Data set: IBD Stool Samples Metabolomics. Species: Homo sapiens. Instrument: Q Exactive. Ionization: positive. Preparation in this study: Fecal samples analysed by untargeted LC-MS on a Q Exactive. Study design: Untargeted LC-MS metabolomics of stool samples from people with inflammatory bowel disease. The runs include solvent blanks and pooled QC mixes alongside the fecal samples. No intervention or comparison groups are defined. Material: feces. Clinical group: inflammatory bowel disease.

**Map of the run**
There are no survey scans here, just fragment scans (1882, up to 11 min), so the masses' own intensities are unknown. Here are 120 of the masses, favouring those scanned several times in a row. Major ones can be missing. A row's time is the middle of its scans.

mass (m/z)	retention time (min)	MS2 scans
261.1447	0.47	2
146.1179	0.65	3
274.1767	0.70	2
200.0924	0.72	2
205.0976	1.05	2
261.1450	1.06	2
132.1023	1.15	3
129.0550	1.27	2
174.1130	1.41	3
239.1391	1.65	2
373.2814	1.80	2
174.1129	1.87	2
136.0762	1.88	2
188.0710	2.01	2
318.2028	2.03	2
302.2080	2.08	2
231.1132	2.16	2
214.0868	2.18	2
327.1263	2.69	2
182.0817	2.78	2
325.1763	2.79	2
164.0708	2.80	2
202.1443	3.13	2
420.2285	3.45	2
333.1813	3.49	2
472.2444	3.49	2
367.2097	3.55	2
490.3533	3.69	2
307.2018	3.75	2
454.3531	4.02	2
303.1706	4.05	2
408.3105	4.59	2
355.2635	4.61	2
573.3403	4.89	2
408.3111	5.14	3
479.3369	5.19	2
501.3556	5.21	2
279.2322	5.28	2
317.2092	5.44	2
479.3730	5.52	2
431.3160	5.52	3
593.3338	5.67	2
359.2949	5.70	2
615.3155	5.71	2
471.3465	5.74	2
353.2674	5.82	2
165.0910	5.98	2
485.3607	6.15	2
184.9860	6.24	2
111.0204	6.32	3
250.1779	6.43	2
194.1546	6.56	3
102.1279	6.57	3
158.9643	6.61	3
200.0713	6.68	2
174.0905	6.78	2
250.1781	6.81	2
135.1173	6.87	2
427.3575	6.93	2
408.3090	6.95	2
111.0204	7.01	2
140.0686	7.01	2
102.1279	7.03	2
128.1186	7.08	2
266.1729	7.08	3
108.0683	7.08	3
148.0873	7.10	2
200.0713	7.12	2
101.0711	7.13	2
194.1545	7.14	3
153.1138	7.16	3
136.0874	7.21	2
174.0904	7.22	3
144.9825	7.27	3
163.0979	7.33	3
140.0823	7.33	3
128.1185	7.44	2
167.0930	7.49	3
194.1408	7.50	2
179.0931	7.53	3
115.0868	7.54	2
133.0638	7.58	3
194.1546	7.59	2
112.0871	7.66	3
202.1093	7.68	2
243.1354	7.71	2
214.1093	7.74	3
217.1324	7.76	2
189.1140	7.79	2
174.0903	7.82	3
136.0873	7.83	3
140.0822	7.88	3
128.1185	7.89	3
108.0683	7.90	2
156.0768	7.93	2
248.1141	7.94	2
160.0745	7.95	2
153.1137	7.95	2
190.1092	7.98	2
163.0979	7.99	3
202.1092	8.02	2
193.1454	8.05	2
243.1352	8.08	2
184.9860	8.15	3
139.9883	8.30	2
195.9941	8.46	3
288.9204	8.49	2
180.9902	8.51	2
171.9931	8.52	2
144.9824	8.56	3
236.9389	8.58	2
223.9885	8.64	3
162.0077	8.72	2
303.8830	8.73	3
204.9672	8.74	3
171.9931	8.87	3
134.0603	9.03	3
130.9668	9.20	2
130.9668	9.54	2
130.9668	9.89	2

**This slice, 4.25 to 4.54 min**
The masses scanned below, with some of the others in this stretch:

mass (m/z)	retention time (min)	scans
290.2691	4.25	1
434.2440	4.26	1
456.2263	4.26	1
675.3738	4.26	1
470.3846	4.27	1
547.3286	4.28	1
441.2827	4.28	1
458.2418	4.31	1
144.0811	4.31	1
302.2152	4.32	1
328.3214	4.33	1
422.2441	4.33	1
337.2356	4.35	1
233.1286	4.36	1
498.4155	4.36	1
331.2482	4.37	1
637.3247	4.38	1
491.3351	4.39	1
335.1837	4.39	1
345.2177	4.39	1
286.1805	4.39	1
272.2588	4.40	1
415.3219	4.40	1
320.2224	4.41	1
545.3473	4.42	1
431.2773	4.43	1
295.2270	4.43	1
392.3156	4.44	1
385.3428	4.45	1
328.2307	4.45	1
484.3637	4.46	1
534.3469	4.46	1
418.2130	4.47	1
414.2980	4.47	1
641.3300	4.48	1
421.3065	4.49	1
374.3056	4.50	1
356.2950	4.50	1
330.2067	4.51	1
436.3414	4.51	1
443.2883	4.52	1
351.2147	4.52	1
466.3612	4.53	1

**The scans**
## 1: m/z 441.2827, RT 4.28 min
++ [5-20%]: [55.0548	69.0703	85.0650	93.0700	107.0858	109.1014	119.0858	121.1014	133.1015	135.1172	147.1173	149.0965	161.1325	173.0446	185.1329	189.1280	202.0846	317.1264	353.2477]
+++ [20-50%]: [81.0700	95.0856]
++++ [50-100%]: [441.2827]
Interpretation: Low-mass fragments fit 161.1325 C12H17+, 149.0965 C10H13O+, 147.1173 C11H15+, 135.1172 C10H15+, 133.1015 C10H13+, 121.1014 C9H13+, 119.0858 C9H11+, 109.1014 C8H13+, 107.0858 C8H11+, 95.0856 C7H11+, 93.0700 C7H9+, 85.0650 C5H9O+, 81.0700 C6H9+, 69.0703 C5H9+, 55.0548 C4H7+. Formula: undetermined. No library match.

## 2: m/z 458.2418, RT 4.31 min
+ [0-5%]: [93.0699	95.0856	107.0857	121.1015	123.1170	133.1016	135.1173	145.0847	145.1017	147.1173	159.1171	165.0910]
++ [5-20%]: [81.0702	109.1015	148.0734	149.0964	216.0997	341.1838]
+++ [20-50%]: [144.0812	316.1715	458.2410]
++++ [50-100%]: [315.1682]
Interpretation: Low-mass fragments fit 149.0964 C10H13O+, 144.0812 C10H10N+, 109.1015 C8H13+, 81.0702 C6H9+. Formula: undetermined. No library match.

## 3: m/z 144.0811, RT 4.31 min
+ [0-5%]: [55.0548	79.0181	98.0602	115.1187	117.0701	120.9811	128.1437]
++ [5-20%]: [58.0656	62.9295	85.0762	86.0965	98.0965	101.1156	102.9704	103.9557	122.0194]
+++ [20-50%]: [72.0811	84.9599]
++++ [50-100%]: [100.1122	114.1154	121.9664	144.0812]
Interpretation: Tentative composition C10H10N+. This spectrum alone may not be enough to confirm it. Some main peaks are unassigned, so the spectrum may be mixed.

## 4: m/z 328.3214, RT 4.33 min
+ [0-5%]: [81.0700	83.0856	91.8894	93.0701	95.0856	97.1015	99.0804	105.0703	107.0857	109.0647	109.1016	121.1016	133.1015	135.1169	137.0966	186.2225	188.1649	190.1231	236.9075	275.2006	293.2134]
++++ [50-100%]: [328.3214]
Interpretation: Ion formula C20H42NO2+; adduct and structure open. (p = 0.95).
Peak assignments:
- m/z 81.0700 C6H9+
- m/z 83.0856 C6H11+
- m/z 93.0701 C7H9+
- m/z 95.0856 C7H11+
- m/z 97.1015 C7H13+
- m/z 99.0804 C6H11O+
- m/z 105.0703 C8H9+
- m/z 107.0857 C8H11+
- m/z 109.0647 C7H9O+
- m/z 109.1016 C8H13+
- m/z 121.1016 C9H13+
- m/z 133.1015 C10H13+
- m/z 135.1169 C10H15+
- m/z 137.0966 C9H13O+
- m/z 186.2225 C12H28N+
- m/z 188.1649 C10H22NO2+
- m/z 328.3214 C20H42NO2+ precursor

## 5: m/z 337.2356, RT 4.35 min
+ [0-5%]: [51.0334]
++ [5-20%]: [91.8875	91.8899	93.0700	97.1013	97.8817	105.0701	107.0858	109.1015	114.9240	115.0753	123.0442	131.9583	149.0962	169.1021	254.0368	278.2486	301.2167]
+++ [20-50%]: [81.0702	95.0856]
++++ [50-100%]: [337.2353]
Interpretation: Tentatively the lipid FA 18:1;O2 (C18H34O4, [M+Na]+). This ion alone may not settle the call. (p = 0.50).
Peak assignments:
- m/z 81.0702 C6H9+
- m/z 93.0700 C7H9+
- m/z 95.0856 C7H11+
- m/z 97.1013 C7H13+
- m/z 105.0701 C8H9+
- m/z 107.0858 C8H11+
- m/z 109.1015 C8H13+
- m/z 115.0753 C6H11O2+
- m/z 123.0442 C7H7O2+
- m/z 149.0962 C10H13O+
- m/z 337.2353 C18H34NaO4+ precursor

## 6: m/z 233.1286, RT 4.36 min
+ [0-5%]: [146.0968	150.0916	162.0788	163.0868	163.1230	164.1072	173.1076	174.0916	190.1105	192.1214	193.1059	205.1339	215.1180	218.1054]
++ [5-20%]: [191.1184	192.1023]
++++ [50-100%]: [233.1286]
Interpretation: Ion formula C13H17N2O2+; adduct and structure open. (p = 1.00).
Peak assignments:
- m/z 146.0968 C10H12N+ loss of C3H5NO2
- m/z 150.0916 C9H12NO+ loss of C4H5NO
- m/z 163.0868 C9H11N2O+ loss of C4H6O
- m/z 163.1230 C10H15N2+ loss of C3H2O2
- m/z 164.1072 C10H14NO+ loss of C3H3NO
- m/z 173.1076 C11H13N2+ loss of C2H4O2
- m/z 174.0916 C11H12NO+ loss of C2H5NO
- m/z 190.1105 C11H14N2O+•
- m/z 191.1184 C11H15N2O+ loss of C2H2O
- m/z 192.1023 C11H14NO2+ loss of C2H3N
- m/z 205.1339 C12H17N2O+ loss of CO
- m/z 215.1180 C13H15N2O+ loss of H2O
- m/z 233.1286 C13H17N2O2+ precursor

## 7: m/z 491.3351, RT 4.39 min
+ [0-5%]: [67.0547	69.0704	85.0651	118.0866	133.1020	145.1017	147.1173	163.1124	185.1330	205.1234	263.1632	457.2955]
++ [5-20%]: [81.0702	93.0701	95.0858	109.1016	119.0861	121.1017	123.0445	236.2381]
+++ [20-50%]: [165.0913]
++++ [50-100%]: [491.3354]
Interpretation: Low-mass fragments fit 163.1124 C11H15O+, 147.1173 C11H15+, 145.1017 C11H13+, 133.1020 C10H13+, 123.0445 C7H7O2+, 121.1017 C9H13+, 119.0861 C9H11+, 118.0866 C5H12NO2+, 109.1016 C8H13+, 95.0858 C7H11+, 93.0701 C7H9+, 85.0651 C5H9O+, 81.0702 C6H9+, 69.0704 C5H9+, 67.0547 C5H7+. Formula: undetermined. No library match.

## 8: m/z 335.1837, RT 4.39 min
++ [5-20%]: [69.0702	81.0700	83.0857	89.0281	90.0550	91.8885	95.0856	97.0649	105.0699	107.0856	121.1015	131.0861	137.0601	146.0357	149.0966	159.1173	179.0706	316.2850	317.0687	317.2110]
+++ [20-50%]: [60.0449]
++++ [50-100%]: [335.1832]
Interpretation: Likely formula C17H28O5 ([M+Na]+, ion C17H28NaO5+). This ion alone may not settle the call. (p = 0.85).
Peak assignments:
- m/z 69.0702 C5H9+
- m/z 81.0700 C6H9+
- m/z 83.0857 C6H11+
- m/z 95.0856 C7H11+
- m/z 97.0649 C6H9O+
- m/z 105.0699 C8H9+
- m/z 107.0856 C8H11+
- m/z 121.1015 C9H13+
- m/z 131.0861 C10H11+
- m/z 137.0601 C8H9O2+
- m/z 146.0357 C9H6O2+•
- m/z 149.0966 C10H13O+
- m/z 159.1173 C12H15+
- m/z 179.0706 C10H11O3+
- m/z 335.1832 C17H28NaO5+ precursor

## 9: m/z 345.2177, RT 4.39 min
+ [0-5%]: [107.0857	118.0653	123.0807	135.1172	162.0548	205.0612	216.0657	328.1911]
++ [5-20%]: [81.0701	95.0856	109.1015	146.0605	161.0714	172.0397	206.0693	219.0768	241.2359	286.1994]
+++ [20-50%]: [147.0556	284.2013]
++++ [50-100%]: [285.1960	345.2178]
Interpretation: Likely formula C20H28N2O3 ([M+H]+, ion C20H29N2O3+). (p = 0.82).
Peak assignments:
- m/z 81.0701 C6H9+
- m/z 95.0856 C7H11+
- m/z 107.0857 C8H11+
- m/z 109.1015 C8H13+
- m/z 118.0653 C8H8N+
- m/z 123.0807 C8H11O+
- m/z 135.1172 C10H15+
- m/z 146.0605 C9H8NO+
- m/z 147.0556 C8H7N2O+
- m/z 161.0714 C9H9N2O+
- m/z 162.0548 C9H8NO2+
- m/z 172.0397 C10H6NO2+
- m/z 205.0612 C10H9N2O3+
- m/z 206.0693 C10H10N2O3+•
- m/z 216.0657 C12H10NO3+
- m/z 219.0768 C11H11N2O3+
- m/z 284.2013 C19H26NO+ loss of CH3NO2
- m/z 285.1960 C18H25N2O+ loss of C2H4O2
- m/z 328.1911 C20H26NO3+ loss of NH3
- m/z 345.2178 C20H29N2O3+ precursor

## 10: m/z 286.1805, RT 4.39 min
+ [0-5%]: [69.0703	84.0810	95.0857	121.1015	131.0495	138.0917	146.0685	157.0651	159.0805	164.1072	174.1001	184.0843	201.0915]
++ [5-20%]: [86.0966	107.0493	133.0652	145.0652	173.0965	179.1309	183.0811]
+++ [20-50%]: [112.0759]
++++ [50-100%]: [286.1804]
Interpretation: Likely formula C18H23NO2 ([M+H]+, ion C18H24NO2+). (p = 0.90).
Peak assignments:
- m/z 69.0703 C5H9+
- m/z 84.0810 C5H10N+
- m/z 86.0966 C5H12N+
- m/z 95.0857 C7H11+
- m/z 107.0493 C7H7O+
- m/z 112.0759 C6H10NO+
- m/z 121.1015 C9H13+
- m/z 131.0495 C9H7O+
- m/z 133.0652 C9H9O+
- m/z 138.0917 C8H12NO+
- m/z 145.0652 C10H9O+
- m/z 157.0651 C11H9O+
- m/z 159.0805 C11H11O+
- m/z 164.1072 C10H14NO+
- m/z 173.0965 C12H13O+
- m/z 179.1309 C11H17NO+•
- m/z 183.0811 C13H11O+
- m/z 201.0915 C13H13O2+ loss of C5H11N
- m/z 286.1804 C18H24NO2+ precursor
Chance of each structure for C18H23NO2 [M+H]+:
- O=C(C=CC=CCCc1ccc(O)cc1)N1CCCCC1 (in silico), p=7%
- O=C(C=CC=CCCc1cccc(O)c1)N1CCCCC1 (in silico), p=5%
- other, p=88%

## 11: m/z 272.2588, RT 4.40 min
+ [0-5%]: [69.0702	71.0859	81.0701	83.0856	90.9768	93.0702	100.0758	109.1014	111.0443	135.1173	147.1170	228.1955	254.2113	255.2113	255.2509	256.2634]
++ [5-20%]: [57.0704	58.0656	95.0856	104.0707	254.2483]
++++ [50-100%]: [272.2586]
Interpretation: Ion formula C16H34NO2+; adduct and structure open. (p = 1.00).
Peak assignments:
- m/z 57.0704 C4H9+
- m/z 69.0702 C5H9+
- m/z 71.0859 C5H11+
- m/z 81.0701 C6H9+
- m/z 83.0856 C6H11+
- m/z 93.0702 C7H9+
- m/z 95.0856 C7H11+
- m/z 109.1014 C8H13+
- m/z 135.1173 C10H15+
- m/z 147.1170 C11H15+
- m/z 228.1955 C13H26NO2+ loss of C3H8
- m/z 254.2483 C16H32NO+ loss of H2O
- m/z 272.2586 C16H34NO2+ precursor

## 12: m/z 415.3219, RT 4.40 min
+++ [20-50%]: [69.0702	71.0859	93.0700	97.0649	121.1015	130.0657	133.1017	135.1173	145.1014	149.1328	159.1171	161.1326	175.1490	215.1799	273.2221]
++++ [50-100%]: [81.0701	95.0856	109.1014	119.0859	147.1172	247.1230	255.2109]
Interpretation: Low-mass fragments fit 161.1326 C12H17+, 159.1171 C12H15+, 149.1328 C11H17+, 147.1172 C11H15+, 145.1014 C11H13+, 135.1173 C10H15+, 133.1017 C10H13+, 130.0657 C9H8N+, 121.1015 C9H13+, 119.0859 C9H11+, 109.1014 C8H13+, 97.0649 C6H9O+, 95.0856 C7H11+, 93.0700 C7H9+, 81.0701 C6H9+, 71.0859 C5H11+, 69.0702 C5H9+. Formula: undetermined. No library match.

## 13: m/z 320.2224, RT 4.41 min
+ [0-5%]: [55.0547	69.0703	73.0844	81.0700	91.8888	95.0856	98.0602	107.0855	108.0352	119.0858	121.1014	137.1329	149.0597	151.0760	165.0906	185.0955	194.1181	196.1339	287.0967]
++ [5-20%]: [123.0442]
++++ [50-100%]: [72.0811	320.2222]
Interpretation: Likely formula C19H29NO3 ([M+H]+, ion C19H30NO3+). (p = 0.96). Class: Phenols.
Peak assignments:
- m/z 72.0811 C4H10N+
- m/z 95.0856 C7H11+
- m/z 123.0442 C7H7O2+
- m/z 194.1181 C11H16NO2+
- m/z 320.2222 C19H30NO3+ precursor
Chance of each structure for C19H29NO3 [M+H]+:
- 9-(3,4-dihydroxyphenyl)-1-pyrrolidin-1-ylnonan-1-one, O=C(CCCCCCCCc1ccc(O)c(O)c1)N1CCCC1, p=48%
- other, p=52%

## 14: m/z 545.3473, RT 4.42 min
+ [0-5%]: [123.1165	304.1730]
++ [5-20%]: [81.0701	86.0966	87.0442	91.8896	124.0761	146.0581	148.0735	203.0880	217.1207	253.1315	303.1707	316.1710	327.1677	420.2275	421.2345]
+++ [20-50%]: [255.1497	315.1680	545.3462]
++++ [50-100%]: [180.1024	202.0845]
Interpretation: Low-mass fragments fit 124.0761 C7H10NO+, 87.0442 C4H7O2+, 86.0966 C5H12N+, 81.0701 C6H9+. Formula: undetermined. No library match.

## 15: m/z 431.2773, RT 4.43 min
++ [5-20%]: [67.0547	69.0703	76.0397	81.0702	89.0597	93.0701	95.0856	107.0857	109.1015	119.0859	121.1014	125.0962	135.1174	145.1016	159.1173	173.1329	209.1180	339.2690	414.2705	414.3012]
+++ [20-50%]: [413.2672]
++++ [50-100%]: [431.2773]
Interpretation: Tentative composition C24H40NaO5+. (p = 0.53).
Peak assignments:
- m/z 67.0547 C5H7+
- m/z 69.0703 C5H9+
- m/z 81.0702 C6H9+
- m/z 93.0701 C7H9+
- m/z 95.0856 C7H11+
- m/z 107.0857 C8H11+
- m/z 109.1015 C8H13+
- m/z 119.0859 C9H11+
- m/z 121.1014 C9H13+
- m/z 125.0962 C8H13O+
- m/z 135.1174 C10H15+
- m/z 145.1016 C11H13+
- m/z 159.1173 C12H15+
- m/z 173.1329 C13H17+
- m/z 209.1180 C12H17O3+
- m/z 339.2690 C24H35O+
- m/z 413.2672 C24H38NaO4+ loss of H2O
- m/z 431.2773 C24H40NaO5+ precursor

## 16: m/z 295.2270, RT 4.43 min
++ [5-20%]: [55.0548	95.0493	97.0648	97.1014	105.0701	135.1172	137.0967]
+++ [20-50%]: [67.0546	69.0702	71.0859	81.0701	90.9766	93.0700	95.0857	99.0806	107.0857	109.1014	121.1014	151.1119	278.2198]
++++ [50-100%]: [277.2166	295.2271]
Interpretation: Ion formula C18H31O3+; adduct and structure open. (p = 1.00).
Peak assignments:
- m/z 55.0548 C4H7+
- m/z 67.0546 C5H7+
- m/z 69.0702 C5H9+
- m/z 71.0859 C5H11+
- m/z 81.0701 C6H9+
- m/z 93.0700 C7H9+
- m/z 95.0493 C6H7O+
- m/z 95.0857 C7H11+
- m/z 97.0648 C6H9O+
- m/z 97.1014 C7H13+
- m/z 99.0806 C6H11O+
- m/z 105.0701 C8H9+
- m/z 107.0857 C8H11+
- m/z 109.1014 C8H13+
- m/z 121.1014 C9H13+
- m/z 135.1172 C10H15+
- m/z 137.0967 C9H13O+
- m/z 151.1119 C10H15O+
- m/z 277.2166 C18H29O2+ loss of H2O
- m/z 295.2271 C18H31O3+ precursor

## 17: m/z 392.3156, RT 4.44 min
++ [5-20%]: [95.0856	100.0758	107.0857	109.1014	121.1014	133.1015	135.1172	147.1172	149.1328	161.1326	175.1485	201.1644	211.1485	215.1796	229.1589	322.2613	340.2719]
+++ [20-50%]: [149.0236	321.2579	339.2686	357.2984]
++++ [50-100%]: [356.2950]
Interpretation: [M+H]+ of C24H41NO3; a weak lead is CC(CCC(N)=O)C1CCC2C3CCC4CC(O)CCC4(C)C3CC(O)C12C or something close to it. (p = 0.52). Class: Steroids and steroid derivatives.
Peak assignments:
- m/z 95.0856 C7H11+
- m/z 100.0758 C5H10NO+
- m/z 107.0857 C8H11+
- m/z 109.1014 C8H13+
- m/z 121.1014 C9H13+
- m/z 133.1015 C10H13+
- m/z 135.1172 C10H15+
- m/z 147.1172 C11H15+
- m/z 149.0236 C8H5O3+
- m/z 149.1328 C11H17+
- m/z 161.1326 C12H17+
- m/z 175.1485 C13H19+
- m/z 201.1644 C15H21+
- m/z 211.1485 C16H19+
- m/z 215.1796 C16H23+
- m/z 321.2579 C24H33+
- m/z 339.2686 C24H35O+ loss of 2 H2O + NH3
- m/z 356.2950 C24H38NO+ loss of 2 H2O
Chance of each structure for C24H41NO3 [M+H]+:
- CC(CCC(N)=O)C1CCC2C3CCC4CC(O)CCC4(C)C3CC(O)C12C, p=38%
- CC(CCC(N)=O)C1CCC2C3C(O)CC4CC(O)CCC4(C)C3CCC12C, p=11%
- other, p=51%

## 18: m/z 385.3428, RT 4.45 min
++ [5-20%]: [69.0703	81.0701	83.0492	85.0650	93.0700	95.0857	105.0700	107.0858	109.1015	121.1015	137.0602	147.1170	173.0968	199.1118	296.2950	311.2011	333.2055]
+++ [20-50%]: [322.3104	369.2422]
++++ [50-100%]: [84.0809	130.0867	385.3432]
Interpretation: Likely formula C22H44N2O3 ([M+H]+, ion C22H45N2O3+). (p = 0.82).
Peak assignments:
- m/z 69.0703 C5H9+
- m/z 81.0701 C6H9+
- m/z 83.0492 C5H7O+
- m/z 84.0809 C5H10N+
- m/z 85.0650 C5H9O+
- m/z 93.0700 C7H9+
- m/z 95.0857 C7H11+
- m/z 105.0700 C8H9+
- m/z 107.0858 C8H11+
- m/z 109.1015 C8H13+
- m/z 121.1015 C9H13+
- m/z 130.0867 C6H12NO2+
- m/z 137.0602 C8H9O2+
- m/z 147.1170 C11H15+
- m/z 173.0968 C12H13O+
- m/z 296.2950 C19H38NO+ loss of C3H7NO2
- m/z 322.3104 C21H40NO+ loss of CH5NO2
- m/z 385.3432 C22H45N2O3+ precursor
Chance of each structure for C22H44N2O3 [M+H]+:
- Lys-C16:0, CCCCCCCCCCCCCCCC(=O)NC(CCCCN)C(=O)O, p=15%
- other, p=85%

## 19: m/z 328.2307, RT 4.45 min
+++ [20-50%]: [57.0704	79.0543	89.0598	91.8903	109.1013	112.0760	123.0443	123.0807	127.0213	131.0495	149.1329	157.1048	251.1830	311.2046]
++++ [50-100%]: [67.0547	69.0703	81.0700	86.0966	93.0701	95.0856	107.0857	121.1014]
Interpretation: Ion formula C18H34NO2S+; adduct and structure open. (p = 0.94).
Peak assignments:
- m/z 57.0704 C4H9+
- m/z 67.0547 C5H7+
- m/z 69.0703 C5H9+
- m/z 79.0543 C6H7+
- m/z 81.0700 C6H9+
- m/z 86.0966 C5H12N+
- m/z 93.0701 C7H9+
- m/z 95.0856 C7H11+
- m/z 107.0857 C8H11+
- m/z 109.1013 C8H13+
- m/z 112.0760 C6H10NO+
- m/z 121.1014 C9H13+
- m/z 123.0443 C7H7O2+
- m/z 123.0807 C8H11O+
- m/z 127.0213 C6H7OS+
- m/z 131.0495 C9H7O+
- m/z 149.1329 C11H17+
- m/z 157.1048 C9H17S+
- m/z 251.1830 C16H27S+ loss of C2H7NO2
- m/z 311.2046 C18H31O2S+ loss of NH3

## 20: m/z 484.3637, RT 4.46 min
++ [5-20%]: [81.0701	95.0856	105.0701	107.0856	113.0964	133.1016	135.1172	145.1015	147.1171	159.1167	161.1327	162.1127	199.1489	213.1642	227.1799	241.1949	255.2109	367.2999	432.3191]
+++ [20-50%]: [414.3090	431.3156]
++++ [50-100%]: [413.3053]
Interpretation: Likely formula C27H46O6 ([M+NH4]+, ion C27H50NO6+). (p = 0.98). Class: Steroids and steroid derivatives.
Peak assignments:
- m/z 81.0701 C6H9+
- m/z 95.0856 C7H11+
- m/z 105.0701 C8H9+
- m/z 107.0856 C8H11+
- m/z 113.0964 C7H13O+
- m/z 133.1016 C10H13+
- m/z 135.1172 C10H15+
- m/z 145.1015 C11H13+
- m/z 147.1171 C11H15+
- m/z 159.1167 C12H15+
- m/z 161.1327 C12H17+
- m/z 162.1127 C7H16NO3+
- m/z 199.1489 C15H19+
- m/z 213.1642 C16H21+
- m/z 227.1799 C17H23+
- m/z 241.1949 C18H25+
- m/z 255.2109 C19H27+
- m/z 367.2999 C26H39O+
- m/z 413.3053 C27H41O3+
- m/z 431.3156 C27H43O4+ loss of 2 H2O + NH3
Chance of each structure for C27H46O6 [M+NH4]+:
- CC(CCC(O)C(C)C(=O)O)C1CCC2C3C(O)CC4CC(O)CCC4(C)C3CC(O)C12C, p=13%
- CC(CCCC(C)(O)C(=O)O)C1CCC2C3C(O)CC4CC(O)CCC4(C)C3CC(O)C12C, p=11%
- CC(CCC(O)C(C)C(=O)O)C1C(O)CC2C3C(O)CC4CC(O)CCC4(C)C3CCC21C, p=3%
- other, p=73%

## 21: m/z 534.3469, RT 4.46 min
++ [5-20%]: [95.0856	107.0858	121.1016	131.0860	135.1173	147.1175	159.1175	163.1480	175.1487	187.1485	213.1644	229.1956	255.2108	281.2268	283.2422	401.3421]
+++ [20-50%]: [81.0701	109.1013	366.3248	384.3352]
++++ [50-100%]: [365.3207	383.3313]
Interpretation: Tentative composition C27H52NO7S+. A better scan would help confirm this.

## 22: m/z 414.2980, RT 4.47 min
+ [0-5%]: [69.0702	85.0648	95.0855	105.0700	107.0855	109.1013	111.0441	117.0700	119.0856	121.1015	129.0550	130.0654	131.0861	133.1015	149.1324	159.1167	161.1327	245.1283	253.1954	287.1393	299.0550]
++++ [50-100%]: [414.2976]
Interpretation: Elutes with scan 17, and together they fit one molecule, C24H41NO3, as [M+H]+ there and [M+Na]+ here. So this ion is probably C24H41NNaO3+.
Peak assignments:
- m/z 69.0702 C5H9+
- m/z 85.0648 C5H9O+
- m/z 95.0855 C7H11+
- m/z 105.0700 C8H9+
- m/z 107.0855 C8H11+
- m/z 109.1013 C8H13+
- m/z 111.0441 C6H7O2+
- m/z 117.0700 C9H9+
- m/z 119.0856 C9H11+
- m/z 121.1015 C9H13+
- m/z 129.0550 C6H9O3+
- m/z 130.0654 C9H8N+
- m/z 131.0861 C10H11+
- m/z 133.1015 C10H13+
- m/z 149.1324 C11H17+
- m/z 159.1167 C12H15+
- m/z 161.1327 C12H17+
- m/z 414.2976 C24H41NNaO3+ precursor

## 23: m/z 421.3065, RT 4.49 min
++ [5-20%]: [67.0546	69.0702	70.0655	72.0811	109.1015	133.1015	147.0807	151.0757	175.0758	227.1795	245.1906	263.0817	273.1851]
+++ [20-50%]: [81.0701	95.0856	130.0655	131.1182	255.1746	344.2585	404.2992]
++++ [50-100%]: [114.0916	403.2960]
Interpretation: Likely formula C24H40N2O4 ([M+H]+, ion C24H41N2O4+). (p = 0.82).
Peak assignments:
- m/z 67.0546 C5H7+
- m/z 69.0702 C5H9+
- m/z 70.0655 C4H8N+
- m/z 72.0811 C4H10N+
- m/z 81.0701 C6H9+
- m/z 95.0856 C7H11+
- m/z 109.1015 C8H13+
- m/z 114.0916 C6H12NO+
- m/z 130.0655 C9H8N+
- m/z 131.1182 C6H15N2O+
- m/z 133.1015 C10H13+
- m/z 147.0807 C10H11O+
- m/z 151.0757 C9H11O2+
- m/z 175.0758 C11H11O2+
- m/z 227.1795 C17H23+
- m/z 245.1906 C17H25O+
- m/z 273.1851 C18H25O2+
- m/z 344.2585 C22H34NO2+ loss of C2H7NO2
- m/z 403.2960 C24H39N2O3+ loss of H2O

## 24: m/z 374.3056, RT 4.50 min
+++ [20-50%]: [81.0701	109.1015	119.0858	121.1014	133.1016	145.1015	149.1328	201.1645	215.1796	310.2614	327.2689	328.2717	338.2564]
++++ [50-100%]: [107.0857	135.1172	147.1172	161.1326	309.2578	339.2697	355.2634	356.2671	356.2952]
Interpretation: Ion formula C24H40NO2+; adduct and structure open. (p = 0.98). Class: Steroids and steroid derivatives.
Peak assignments:
- m/z 81.0701 C6H9+
- m/z 107.0857 C8H11+
- m/z 109.1015 C8H13+
- m/z 119.0858 C9H11+
- m/z 121.1014 C9H13+
- m/z 133.1016 C10H13+
- m/z 135.1172 C10H15+
- m/z 145.1015 C11H13+
- m/z 147.1172 C11H15+
- m/z 149.1328 C11H17+
- m/z 161.1326 C12H17+
- m/z 201.1645 C15H21+
- m/z 215.1796 C16H23+
- m/z 309.2578 C23H33+
- m/z 327.2689 C23H35O+ loss of CH5NO
- m/z 339.2697 C24H35O+ loss of H2O + NH3
- m/z 356.2952 C24H38NO+ loss of H2O

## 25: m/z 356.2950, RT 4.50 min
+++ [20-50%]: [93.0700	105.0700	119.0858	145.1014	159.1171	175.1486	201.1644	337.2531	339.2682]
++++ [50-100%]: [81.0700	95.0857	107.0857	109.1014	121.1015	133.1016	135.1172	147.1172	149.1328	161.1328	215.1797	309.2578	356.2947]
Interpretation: Appears at about the same time as scan 17, and the two masses fit one molecule, C24H41NO3, as [M+H]+ there and [M+H-2H2O]+ here. So this ion is probably C24H38NO+.
Peak assignments:
- m/z 81.0700 C6H9+
- m/z 93.0700 C7H9+
- m/z 95.0857 C7H11+
- m/z 105.0700 C8H9+
- m/z 107.0857 C8H11+
- m/z 109.1014 C8H13+
- m/z 119.0858 C9H11+
- m/z 121.1015 C9H13+
- m/z 133.1016 C10H13+
- m/z 135.1172 C10H15+
- m/z 145.1014 C11H13+
- m/z 147.1172 C11H15+
- m/z 149.1328 C11H17+
- m/z 159.1171 C12H15+
- m/z 161.1328 C12H17+
- m/z 175.1486 C13H19+
- m/z 201.1644 C15H21+
- m/z 215.1797 C16H23+
- m/z 309.2578 C23H33+ loss of CH5NO
- m/z 339.2682 C24H35O+ loss of NH3
- m/z 356.2947 C24H38NO+ precursor

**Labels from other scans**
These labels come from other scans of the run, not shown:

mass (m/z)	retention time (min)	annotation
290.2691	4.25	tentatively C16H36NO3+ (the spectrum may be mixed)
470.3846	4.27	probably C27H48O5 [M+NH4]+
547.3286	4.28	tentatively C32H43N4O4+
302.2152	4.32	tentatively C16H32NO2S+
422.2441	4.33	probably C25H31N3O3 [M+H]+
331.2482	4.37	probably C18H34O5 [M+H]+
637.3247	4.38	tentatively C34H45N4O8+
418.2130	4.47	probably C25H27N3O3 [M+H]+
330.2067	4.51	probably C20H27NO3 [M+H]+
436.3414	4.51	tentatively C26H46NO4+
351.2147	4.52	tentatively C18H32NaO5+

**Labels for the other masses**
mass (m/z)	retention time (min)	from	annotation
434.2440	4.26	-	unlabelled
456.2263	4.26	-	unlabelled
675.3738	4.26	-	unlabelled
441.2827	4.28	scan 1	unlabelled
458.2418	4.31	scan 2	unlabelled
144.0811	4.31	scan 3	tentatively C10H10N+ (the spectrum may be mixed)
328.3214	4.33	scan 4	C20H42NO2+
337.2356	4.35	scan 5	tentatively FA 18:1;O2, C18H34O4 [M+Na]+
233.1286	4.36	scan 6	C13H17N2O2+
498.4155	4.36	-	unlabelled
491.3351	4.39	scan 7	unlabelled
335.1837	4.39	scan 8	probably C17H28O5 [M+Na]+
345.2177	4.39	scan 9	probably C20H28N2O3 [M+H]+
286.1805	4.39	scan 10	probably C18H23NO2 [M+H]+
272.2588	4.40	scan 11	C16H34NO2+
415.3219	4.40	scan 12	unlabelled
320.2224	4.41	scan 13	probably C19H29NO3 [M+H]+
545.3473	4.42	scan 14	unlabelled
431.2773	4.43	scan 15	tentatively C24H40NaO5+
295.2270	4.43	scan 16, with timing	probably [M+H-2H2O]+ of the molecule that gives 331.2482 (C18H34O5)
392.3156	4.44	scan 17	tentatively CC(CCC(N)=O)C1CCC2C3CCC4CC(O)CCC4(C)C3CC(O)C12C or an isomer, C24H41NO3 [M+H]+
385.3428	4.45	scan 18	probably C22H44N2O3 [M+H]+
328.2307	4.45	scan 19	C18H34NO2S+
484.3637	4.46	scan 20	probably C27H46O6 [M+NH4]+
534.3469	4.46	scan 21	tentatively C27H52NO7S+
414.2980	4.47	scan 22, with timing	probably [M+Na]+ of the molecule that gives 392.3156 (C24H41NO3)
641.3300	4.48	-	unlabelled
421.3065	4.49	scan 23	probably C24H40N2O4 [M+H]+
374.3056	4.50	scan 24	C24H40NO2+
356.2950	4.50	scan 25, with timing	probably [M+H-2H2O]+ of the molecule that gives 392.3156 (C24H41NO3)
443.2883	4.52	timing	probably [M+Na]+ of the molecule that gives 421.3065 (C24H40N2O4)
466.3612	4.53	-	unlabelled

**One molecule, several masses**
- At 4.37 min, 2 masses probably come from one molecule, C18H34O5: 331.2482 [M+H]+ and 295.2270 [M+H-2H2O]+.
- At 4.44 min, 3 masses probably come from one molecule, tentatively CC(CCC(N)=O)C1CCC2C3CCC4CC(O)CCC4(C)C3CC(O)C12C or an isomer (C24H41NO3): 392.3156 [M+H]+, 414.2980 [M+Na]+ and 356.2950 [M+H-2H2O]+.
- At 4.49 min, 2 masses probably come from one molecule, C24H40N2O4: 421.3065 [M+H]+ and 443.2883 [M+Na]+.